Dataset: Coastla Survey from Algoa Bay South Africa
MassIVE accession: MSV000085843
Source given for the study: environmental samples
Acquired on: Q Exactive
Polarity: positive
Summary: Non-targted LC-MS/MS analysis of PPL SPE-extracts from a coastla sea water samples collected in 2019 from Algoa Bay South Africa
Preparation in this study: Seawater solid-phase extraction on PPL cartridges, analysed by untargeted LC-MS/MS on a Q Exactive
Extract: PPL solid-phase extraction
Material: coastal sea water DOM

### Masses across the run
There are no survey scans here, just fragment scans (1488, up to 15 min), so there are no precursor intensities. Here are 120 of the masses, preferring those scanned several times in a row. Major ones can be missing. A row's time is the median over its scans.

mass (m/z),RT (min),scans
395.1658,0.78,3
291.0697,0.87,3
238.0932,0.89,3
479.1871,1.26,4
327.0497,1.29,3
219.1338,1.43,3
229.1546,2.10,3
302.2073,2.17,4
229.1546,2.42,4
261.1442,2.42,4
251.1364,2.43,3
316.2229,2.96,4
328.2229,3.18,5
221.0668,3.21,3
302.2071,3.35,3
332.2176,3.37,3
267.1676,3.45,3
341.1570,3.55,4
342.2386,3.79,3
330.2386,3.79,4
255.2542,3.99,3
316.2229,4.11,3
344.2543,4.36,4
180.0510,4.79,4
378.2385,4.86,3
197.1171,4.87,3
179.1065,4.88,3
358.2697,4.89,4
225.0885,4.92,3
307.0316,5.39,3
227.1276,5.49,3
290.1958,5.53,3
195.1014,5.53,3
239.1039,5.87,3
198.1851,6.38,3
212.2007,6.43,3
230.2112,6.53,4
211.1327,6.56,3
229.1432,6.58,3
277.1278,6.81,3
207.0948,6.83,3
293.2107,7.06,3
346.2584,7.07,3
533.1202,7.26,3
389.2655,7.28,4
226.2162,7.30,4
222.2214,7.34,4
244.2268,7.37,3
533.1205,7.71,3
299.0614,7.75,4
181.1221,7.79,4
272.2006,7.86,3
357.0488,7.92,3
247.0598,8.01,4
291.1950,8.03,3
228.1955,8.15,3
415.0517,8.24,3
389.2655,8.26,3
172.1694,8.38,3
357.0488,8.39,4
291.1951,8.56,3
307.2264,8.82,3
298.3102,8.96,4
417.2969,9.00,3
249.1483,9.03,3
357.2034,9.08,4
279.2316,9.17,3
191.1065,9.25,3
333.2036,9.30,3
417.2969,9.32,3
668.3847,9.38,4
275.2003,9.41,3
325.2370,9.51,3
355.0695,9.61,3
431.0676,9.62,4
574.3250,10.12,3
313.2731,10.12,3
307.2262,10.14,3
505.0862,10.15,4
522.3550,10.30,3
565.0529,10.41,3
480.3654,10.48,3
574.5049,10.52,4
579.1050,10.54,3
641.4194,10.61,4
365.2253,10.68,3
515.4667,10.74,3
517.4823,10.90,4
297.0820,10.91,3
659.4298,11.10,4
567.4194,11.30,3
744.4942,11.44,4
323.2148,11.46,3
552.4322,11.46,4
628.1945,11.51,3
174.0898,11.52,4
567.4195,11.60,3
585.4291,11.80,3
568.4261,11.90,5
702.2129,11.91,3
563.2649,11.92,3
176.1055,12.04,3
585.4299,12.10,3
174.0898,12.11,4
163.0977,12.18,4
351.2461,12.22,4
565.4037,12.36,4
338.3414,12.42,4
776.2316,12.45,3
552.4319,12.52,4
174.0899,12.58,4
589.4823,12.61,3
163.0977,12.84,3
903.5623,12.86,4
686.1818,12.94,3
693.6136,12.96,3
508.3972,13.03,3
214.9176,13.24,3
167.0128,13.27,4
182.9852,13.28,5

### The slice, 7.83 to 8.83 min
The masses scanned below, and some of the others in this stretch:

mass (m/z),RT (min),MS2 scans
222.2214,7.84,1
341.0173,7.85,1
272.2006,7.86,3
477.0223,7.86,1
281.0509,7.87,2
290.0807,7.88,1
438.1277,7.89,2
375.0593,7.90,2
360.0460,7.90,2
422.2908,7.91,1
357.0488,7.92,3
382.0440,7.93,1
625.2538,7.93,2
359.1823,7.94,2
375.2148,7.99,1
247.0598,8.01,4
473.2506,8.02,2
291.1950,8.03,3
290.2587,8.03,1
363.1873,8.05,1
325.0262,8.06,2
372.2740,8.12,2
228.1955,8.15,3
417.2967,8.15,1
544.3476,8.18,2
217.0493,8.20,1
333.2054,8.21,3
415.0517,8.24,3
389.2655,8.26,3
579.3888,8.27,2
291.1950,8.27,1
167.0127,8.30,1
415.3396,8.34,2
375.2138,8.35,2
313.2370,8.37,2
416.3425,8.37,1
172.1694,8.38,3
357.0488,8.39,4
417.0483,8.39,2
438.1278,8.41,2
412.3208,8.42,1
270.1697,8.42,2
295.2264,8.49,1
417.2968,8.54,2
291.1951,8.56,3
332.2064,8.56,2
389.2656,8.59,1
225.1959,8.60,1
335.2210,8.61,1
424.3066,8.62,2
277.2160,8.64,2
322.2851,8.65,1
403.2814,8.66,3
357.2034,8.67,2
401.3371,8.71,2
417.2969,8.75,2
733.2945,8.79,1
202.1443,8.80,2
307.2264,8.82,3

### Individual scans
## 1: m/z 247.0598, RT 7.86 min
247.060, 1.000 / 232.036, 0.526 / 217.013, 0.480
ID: Likely Isopimpinellin, COc1c2ccoc2c(OC)c2oc(=O)ccc12 (C13H10O5, [M+H]+). Estimated probability 0.75. Class: Coumarins and derivatives.
Structure candidates for C13H10O5 [M+H]+, most likely first: 75% Isopimpinellin, COc1c2ccoc2c(OC)c2oc(=O)ccc12; 3% 3,4-dimethoxyfuro[3,2-g]chromen-7-one, COc1coc2cc3oc(=O)ccc3c(OC)c12; 3% 4,9-dimethoxyfuro[3,2-g]chromen-5-one, COc1c2occc2c(OC)c2c(=O)ccoc12; 19% other

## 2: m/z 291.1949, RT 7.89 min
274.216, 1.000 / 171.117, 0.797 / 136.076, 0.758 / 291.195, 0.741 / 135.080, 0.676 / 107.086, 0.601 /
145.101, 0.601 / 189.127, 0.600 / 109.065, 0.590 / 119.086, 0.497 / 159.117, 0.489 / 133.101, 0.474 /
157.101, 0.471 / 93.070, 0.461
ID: Likely formula C18H26O3 ([M+H]+, ion C18H27O3+). Estimated probability 0.81.

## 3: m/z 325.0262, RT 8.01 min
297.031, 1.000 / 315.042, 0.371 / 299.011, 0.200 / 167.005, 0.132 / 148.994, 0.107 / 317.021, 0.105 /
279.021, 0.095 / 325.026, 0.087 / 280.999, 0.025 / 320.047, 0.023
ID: Reads as calcium adduct ion (CaC9H17O8S+). Estimated probability 0.63.

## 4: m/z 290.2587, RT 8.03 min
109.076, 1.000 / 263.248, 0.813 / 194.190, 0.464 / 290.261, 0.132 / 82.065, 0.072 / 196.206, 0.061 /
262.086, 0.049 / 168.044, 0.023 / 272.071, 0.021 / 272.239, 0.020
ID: Neutral losses: HCN to 263.248. Fragments with one fitting formula: 109.076 C6H9N2+, 82.065 C5H8N+. Ranked ion formulas (unconfirmed): C18H32N3+, score 0.88. The first would be C18H31N3 as [M+H]+. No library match.

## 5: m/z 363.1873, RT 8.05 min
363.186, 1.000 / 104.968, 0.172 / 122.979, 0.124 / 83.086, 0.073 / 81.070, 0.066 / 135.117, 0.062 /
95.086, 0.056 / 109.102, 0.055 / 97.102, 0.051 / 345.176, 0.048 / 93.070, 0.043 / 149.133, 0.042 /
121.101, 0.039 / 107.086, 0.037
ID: Fragments with one fitting formula: 135.117 C10H15+, 109.102 C8H13+, 95.086 C7H11+, 83.086 C6H11+, 81.070 C6H9+. Formula: undetermined. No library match.

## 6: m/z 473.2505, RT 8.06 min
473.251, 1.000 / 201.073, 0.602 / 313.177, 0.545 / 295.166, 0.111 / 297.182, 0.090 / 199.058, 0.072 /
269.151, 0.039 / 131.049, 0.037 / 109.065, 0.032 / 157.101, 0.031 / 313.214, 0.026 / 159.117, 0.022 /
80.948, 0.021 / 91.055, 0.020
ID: Likely formula C25H38O7 ([M+Na]+, ion C25H38NaO7+). Estimated probability 0.95.

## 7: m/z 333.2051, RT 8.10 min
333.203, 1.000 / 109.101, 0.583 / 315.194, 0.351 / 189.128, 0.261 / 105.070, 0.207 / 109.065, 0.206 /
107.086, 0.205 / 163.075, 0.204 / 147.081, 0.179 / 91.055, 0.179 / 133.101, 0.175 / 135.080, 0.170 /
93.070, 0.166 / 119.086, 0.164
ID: Fragments with one fitting formula: 109.101 C8H13+, 109.065 C7H9O+, 107.086 C8H11+, 105.070 C8H9+, 91.055 C7H7+. Commonly read as 91.055 (benzyl or tropylium), though other structures fit. Formula: undetermined. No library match.

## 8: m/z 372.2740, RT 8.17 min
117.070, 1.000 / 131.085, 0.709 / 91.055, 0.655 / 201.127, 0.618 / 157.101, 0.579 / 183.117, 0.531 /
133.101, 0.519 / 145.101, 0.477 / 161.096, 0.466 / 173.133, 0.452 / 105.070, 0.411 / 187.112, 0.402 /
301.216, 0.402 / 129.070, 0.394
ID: Likely formula C20H34O5 ([M+NH4]+, ion C20H38NO5+). Estimated probability 0.85.
Structure candidates for C20H34O5 [M+NH4]+, most likely first: 27% 13,14-dihydro-15-keto-PGF2alpha (LMFA03010027), CCCCCC(=O)CCC1C(O)CC(O)C1CC=CCCCC(=O)O; 73% other

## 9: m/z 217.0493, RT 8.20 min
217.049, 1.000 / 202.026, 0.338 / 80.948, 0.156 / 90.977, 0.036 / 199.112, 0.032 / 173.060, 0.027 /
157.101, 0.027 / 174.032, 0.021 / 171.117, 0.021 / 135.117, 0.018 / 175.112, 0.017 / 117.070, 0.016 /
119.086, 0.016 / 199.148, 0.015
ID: Likely formula C12H8O4 ([M+H]+, ion C12H9O4+). Estimated probability 0.88.
Structure candidates for C12H8O4 [M+H]+, most likely first: 14% 4-methoxyfuro[2,3-f]chromen-7-one, COc1cc2oc(=O)ccc2c2occc12; 12% Bergapten, COc1c2ccoc2cc2oc(=O)ccc12; 12% Isobergaptene, COc1cc2occc2c2oc(=O)ccc12; 10% 4-methoxyfuro[3,2-g]chromen-5-one, COc1c2ccoc2cc2occc(=O)c12; 5% 4-methoxyfuro[2,3-h]chromen-2-one, COc1cc(=O)oc2c1ccc1occc12; 47% other

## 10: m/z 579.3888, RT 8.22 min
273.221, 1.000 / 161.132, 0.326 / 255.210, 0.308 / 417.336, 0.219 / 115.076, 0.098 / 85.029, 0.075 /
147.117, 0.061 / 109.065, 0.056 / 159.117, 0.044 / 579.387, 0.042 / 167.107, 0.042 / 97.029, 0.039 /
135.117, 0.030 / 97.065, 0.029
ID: Neutral losses: C6H10O5 to 417.336. Tentatively Timosaponin a1, CC1CCC2(OC1)OC1CC3C4CCC5CC(OC6OC(CO)C(O)C(O)C6O)CCC5(C)C4CCC3(C)C1C2C or a related isomer (C33H54O8, [M+H]+). Estimated probability 0.50.

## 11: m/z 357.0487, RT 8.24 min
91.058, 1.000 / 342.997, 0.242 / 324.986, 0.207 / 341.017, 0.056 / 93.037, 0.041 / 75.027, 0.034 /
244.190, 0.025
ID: Ranked ion formulas (unconfirmed): C15H18ClN2O2S2+, score 0.25. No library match.

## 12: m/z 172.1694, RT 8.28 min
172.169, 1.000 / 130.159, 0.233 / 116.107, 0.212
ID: Neutral losses: C2H2O to 130.159, C4H8 to 116.107. Likely formula C10H21NO ([M+H]+, ion C10H22NO+). Estimated probability 0.99. Class: Carboxylic acids and derivatives.
Structure candidates for C10H21NO [M+H]+, most likely first: 39% N,N-Dibutylacetamide, CCCCN(CCCC)C(C)=O; 61% other

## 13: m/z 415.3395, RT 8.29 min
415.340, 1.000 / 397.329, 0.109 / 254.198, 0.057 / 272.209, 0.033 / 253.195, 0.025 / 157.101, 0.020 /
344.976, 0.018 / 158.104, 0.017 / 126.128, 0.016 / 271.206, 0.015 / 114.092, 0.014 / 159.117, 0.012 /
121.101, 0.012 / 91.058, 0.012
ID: Neutral losses: H2O to 397.329. Fragments with one fitting formula: 159.117 C12H15+, 157.101 C12H13+, 126.128 C8H16N+, 121.101 C9H13+, 114.092 C6H12NO+. Formula: undetermined. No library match.

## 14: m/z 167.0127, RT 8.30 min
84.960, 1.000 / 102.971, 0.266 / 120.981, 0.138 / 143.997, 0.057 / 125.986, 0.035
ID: Reads as inorganic or metal-containing ion. Estimated probability 0.80.

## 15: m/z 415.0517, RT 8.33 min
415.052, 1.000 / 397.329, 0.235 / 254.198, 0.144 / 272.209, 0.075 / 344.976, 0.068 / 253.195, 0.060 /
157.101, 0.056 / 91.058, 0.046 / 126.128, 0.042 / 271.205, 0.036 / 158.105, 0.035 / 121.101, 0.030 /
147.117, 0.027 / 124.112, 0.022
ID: Fragments with one fitting formula: 157.101 C12H13+, 147.117 C11H15+, 126.128 C8H16N+, 124.112 C8H14N+, 121.101 C9H13+. Formula: undetermined. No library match.

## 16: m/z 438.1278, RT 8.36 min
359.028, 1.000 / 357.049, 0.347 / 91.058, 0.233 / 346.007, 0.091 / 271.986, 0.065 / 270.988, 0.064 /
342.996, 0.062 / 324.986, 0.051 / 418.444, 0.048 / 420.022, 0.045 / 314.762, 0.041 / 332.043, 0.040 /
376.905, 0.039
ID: Reads as siloxane background ion. Estimated probability 0.95.

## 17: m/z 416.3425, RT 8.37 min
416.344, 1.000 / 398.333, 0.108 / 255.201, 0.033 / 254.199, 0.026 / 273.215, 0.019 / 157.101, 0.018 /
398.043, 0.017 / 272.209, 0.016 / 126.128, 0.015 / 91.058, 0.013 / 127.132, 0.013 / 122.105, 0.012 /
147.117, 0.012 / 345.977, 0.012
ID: Neutral losses: H2O to 398.333. Fragments with one fitting formula: 157.101 C12H13+, 147.117 C11H15+, 126.128 C8H16N+. Formula: undetermined. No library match.

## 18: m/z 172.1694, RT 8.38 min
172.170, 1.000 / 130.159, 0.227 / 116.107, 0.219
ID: Neutral losses: C2H2O to 130.159, C4H8 to 116.107. Likely formula C10H21NO ([M+H]+, ion C10H22NO+). Estimated probability 0.99. Class: Carboxylic acids and derivatives.
Structure candidates for C10H21NO [M+H]+, most likely first: 39% N,N-Dibutylacetamide, CCCCN(CCCC)C(C)=O; 61% other

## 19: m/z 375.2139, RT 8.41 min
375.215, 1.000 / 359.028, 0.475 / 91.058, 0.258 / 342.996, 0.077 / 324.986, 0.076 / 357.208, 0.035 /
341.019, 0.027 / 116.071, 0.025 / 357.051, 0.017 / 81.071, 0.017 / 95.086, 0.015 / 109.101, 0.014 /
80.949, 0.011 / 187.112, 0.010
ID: Reads as siloxane background ion. Estimated probability 0.95.

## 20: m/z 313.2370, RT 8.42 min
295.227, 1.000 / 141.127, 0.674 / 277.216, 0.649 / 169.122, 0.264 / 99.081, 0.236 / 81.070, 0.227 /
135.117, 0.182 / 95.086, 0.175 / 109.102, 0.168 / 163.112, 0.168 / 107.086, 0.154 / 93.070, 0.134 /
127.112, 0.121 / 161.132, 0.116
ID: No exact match. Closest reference: FA 18:2;O ([M+H]+ 297.2424), shifted by +15.9949 (+O). That gives C18H32O4 ([M+H]+). The link is tentative.

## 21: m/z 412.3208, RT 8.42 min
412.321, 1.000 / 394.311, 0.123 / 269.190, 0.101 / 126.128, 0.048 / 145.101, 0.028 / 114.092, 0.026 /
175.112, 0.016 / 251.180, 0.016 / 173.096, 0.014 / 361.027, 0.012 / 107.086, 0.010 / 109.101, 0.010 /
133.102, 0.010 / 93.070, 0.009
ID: Composition C27H42NO2+; not identified further. Estimated probability 1.00. Class: Steroids and steroid derivatives.

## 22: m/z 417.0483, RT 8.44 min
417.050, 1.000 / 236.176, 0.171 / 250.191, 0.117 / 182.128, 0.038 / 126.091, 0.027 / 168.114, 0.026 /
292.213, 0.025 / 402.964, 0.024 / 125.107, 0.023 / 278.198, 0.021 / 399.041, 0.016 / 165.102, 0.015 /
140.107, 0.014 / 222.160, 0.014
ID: Fragments with one fitting formula: 168.114 C8H14N3O+, 140.107 C8H14NO+, 126.091 C7H12NO+, 125.107 C7H13N2+. Formula: undetermined. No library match.

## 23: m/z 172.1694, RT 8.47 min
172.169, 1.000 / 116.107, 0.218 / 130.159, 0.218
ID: Neutral losses: C2H2O to 130.159, C4H8 to 116.107. Likely formula C10H21NO ([M+H]+, ion C10H22NO+). Estimated probability 0.99. Class: Carboxylic acids and derivatives.
Structure candidates for C10H21NO [M+H]+, most likely first: 39% N,N-Dibutylacetamide, CCCCN(CCCC)C(C)=O; 61% other

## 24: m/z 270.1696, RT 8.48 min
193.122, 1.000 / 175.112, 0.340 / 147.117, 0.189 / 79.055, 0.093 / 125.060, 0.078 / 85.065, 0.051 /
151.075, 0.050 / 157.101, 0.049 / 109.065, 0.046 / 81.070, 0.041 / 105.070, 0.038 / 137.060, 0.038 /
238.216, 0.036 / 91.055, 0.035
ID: Composition C14H24NO4+; not identified further. Estimated probability 1.00.

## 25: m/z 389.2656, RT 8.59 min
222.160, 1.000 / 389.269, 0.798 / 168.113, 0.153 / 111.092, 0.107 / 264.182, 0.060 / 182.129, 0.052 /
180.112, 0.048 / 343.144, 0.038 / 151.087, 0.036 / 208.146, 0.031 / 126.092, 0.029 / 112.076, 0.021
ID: Ion formula probably C20H33N6O2+. Estimated probability 0.65.

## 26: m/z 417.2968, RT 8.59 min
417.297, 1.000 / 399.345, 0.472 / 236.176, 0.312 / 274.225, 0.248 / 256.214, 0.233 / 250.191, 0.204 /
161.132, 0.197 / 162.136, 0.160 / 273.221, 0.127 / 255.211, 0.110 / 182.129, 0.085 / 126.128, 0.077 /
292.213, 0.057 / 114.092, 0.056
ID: Fragments with one fitting formula: 161.132 C12H17+, 126.128 C8H16N+, 114.092 C6H12NO+. Formula: undetermined. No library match.

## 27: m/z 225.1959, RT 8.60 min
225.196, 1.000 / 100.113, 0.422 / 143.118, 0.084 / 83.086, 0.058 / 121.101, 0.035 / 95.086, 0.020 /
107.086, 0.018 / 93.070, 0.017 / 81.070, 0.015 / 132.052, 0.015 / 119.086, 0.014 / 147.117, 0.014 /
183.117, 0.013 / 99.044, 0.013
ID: Tentatively Dicyclohexylurea, O=C(NC1CCCCC1)NC1CCCCC1 (C13H24N2O, [M+H]+). Estimated probability 0.69.
Structure candidates for C13H24N2O [M+H]+, most likely first: 69% Dicyclohexylurea, O=C(NC1CCCCC1)NC1CCCCC1; 31% other

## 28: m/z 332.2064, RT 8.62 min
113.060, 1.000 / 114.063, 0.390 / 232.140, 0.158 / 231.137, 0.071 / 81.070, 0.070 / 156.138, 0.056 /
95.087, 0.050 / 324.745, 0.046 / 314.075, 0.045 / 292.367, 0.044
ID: Ion formula probably C16H30NO6+. Another ion of the same compound would help confirm this. Estimated probability 0.74.

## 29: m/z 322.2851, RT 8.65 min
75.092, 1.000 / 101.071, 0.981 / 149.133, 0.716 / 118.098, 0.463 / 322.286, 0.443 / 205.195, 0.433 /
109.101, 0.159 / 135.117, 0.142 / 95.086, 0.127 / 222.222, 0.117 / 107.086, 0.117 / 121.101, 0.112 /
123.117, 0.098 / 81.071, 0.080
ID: Likely formula C19H35N3O ([M+H]+, ion C19H36N3O+). Estimated probability 0.86.

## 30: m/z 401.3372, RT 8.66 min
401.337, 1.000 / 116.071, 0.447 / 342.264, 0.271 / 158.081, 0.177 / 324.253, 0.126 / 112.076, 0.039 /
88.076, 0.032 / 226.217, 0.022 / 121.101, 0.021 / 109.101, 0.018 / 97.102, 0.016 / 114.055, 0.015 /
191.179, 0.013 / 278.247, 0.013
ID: Neutral losses: C3H9N to 342.264. Ion formula probably C22H45N2O4+. A better scan would help confirm this. Estimated probability 0.88.

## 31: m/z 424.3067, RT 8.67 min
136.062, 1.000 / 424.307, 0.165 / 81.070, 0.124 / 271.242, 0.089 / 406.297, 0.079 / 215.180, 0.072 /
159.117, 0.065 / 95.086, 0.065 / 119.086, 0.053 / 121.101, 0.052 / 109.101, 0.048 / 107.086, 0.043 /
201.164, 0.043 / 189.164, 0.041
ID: Likely formula C25H37N5O ([M+H]+, ion C25H38N5O+). Estimated probability 0.76.

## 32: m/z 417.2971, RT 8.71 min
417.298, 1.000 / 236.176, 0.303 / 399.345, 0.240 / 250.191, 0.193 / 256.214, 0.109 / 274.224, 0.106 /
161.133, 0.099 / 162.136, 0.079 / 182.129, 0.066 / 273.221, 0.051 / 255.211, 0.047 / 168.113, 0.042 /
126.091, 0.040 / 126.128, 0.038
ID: Fragments with one fitting formula: 168.113 C8H14N3O+, 161.133 C12H17+, 126.128 C8H16N+, 126.091 C7H12NO+. Formula: undetermined. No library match.

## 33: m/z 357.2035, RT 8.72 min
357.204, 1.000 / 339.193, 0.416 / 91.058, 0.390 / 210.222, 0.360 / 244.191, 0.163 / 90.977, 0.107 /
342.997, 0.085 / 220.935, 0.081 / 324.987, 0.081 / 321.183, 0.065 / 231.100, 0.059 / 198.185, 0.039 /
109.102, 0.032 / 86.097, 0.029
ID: Neutral losses: H2O to 339.193, 2 H2O to 321.183. Likely formula C20H30O4 ([M+Na]+, ion C20H30NaO4+).

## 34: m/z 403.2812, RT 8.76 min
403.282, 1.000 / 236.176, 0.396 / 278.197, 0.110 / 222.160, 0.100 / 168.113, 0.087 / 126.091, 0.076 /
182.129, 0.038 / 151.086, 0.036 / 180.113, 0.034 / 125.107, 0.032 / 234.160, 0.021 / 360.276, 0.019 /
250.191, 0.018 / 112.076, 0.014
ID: Fragments with one fitting formula: 168.113 C8H14N3O+, 151.086 C8H11N2O+, 126.091 C7H12NO+, 125.107 C7H13N2+. Ranked ion formulas (unconfirmed): C21H35N6O2+, score 0.21. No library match.

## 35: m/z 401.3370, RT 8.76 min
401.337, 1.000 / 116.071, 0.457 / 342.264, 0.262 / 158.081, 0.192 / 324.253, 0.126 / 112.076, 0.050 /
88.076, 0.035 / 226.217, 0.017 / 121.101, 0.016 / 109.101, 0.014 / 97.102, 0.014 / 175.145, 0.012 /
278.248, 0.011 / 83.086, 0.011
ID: Neutral losses: C3H9N to 342.264. Composition C22H45N2O4+; not identified further. A better scan would help confirm this. Estimated probability 0.93.

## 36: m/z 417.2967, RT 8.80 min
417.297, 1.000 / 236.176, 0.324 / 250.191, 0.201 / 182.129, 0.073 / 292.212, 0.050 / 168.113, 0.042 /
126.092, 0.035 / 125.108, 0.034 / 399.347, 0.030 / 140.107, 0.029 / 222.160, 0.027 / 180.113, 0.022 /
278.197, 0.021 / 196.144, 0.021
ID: Fragments with one fitting formula: 168.113 C8H14N3O+, 140.107 C8H14NO+, 126.092 C7H12NO+, 125.108 C7H13N2+. Formula: undetermined. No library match.

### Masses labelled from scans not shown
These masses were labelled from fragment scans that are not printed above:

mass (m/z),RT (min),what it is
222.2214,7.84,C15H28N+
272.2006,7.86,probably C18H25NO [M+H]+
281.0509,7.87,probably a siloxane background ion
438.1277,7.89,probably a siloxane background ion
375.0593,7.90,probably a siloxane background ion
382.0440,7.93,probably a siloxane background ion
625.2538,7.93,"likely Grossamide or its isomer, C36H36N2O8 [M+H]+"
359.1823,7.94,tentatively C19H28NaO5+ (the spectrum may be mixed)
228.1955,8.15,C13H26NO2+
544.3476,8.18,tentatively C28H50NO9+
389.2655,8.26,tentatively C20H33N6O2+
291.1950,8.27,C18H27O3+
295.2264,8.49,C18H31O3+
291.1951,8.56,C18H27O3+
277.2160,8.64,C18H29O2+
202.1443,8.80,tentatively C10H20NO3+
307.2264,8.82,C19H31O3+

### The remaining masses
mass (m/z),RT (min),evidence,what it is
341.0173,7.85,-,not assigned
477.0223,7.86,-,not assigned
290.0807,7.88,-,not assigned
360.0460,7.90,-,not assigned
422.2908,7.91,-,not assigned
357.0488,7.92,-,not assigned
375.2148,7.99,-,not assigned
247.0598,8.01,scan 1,"likely Isopimpinellin, C13H10O5 [M+H]+"
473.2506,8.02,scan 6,probably C25H38O7 [M+Na]+
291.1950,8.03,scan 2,probably C18H26O3 [M+H]+
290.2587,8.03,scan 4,not assigned
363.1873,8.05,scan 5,not assigned
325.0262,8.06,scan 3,probably a calcium adduct ion
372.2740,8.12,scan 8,probably C20H34O5 [M+NH4]+
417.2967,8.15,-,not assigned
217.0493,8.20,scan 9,probably C12H8O4 [M+H]+
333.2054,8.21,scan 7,not assigned
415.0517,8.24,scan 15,not assigned
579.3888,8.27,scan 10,"tentatively Timosaponin a1 or an isomer, C33H54O8 [M+H]+"
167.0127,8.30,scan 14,probably an inorganic or metal-containing ion
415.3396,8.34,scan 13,not assigned
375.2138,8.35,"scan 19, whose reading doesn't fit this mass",not assigned
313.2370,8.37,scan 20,probably C18H32O4 [M+H]+
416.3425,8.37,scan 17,not assigned
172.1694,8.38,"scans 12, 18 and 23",probably C10H21NO [M+H]+
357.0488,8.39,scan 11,not assigned
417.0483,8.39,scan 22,not assigned
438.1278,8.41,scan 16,probably a siloxane background ion
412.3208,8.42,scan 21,C27H42NO2+
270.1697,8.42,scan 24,C14H24NO4+
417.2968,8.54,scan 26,not assigned
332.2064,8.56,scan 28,tentatively C16H30NO6+
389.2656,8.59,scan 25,tentatively C20H33N6O2+
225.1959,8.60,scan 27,"tentatively Dicyclohexylurea, C13H24N2O [M+H]+, usually a lab contaminant"
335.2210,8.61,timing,probably [M+H]+ of the molecule that gives 357.2034 (C20H30O4)
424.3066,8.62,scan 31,probably C25H37N5O [M+H]+
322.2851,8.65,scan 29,probably C19H35N3O [M+H]+
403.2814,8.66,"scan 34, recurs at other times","not assigned (perhaps background, or a peak's tail)"
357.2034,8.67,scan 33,probably C20H30O4 [M+Na]+
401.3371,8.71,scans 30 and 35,tentatively C22H45N2O4+
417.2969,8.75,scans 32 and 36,not assigned
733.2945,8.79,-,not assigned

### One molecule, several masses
- At 8.67 min, 2 masses probably come from one molecule, C20H30O4: 357.2034 [M+Na]+ and 335.2210 [M+H]+.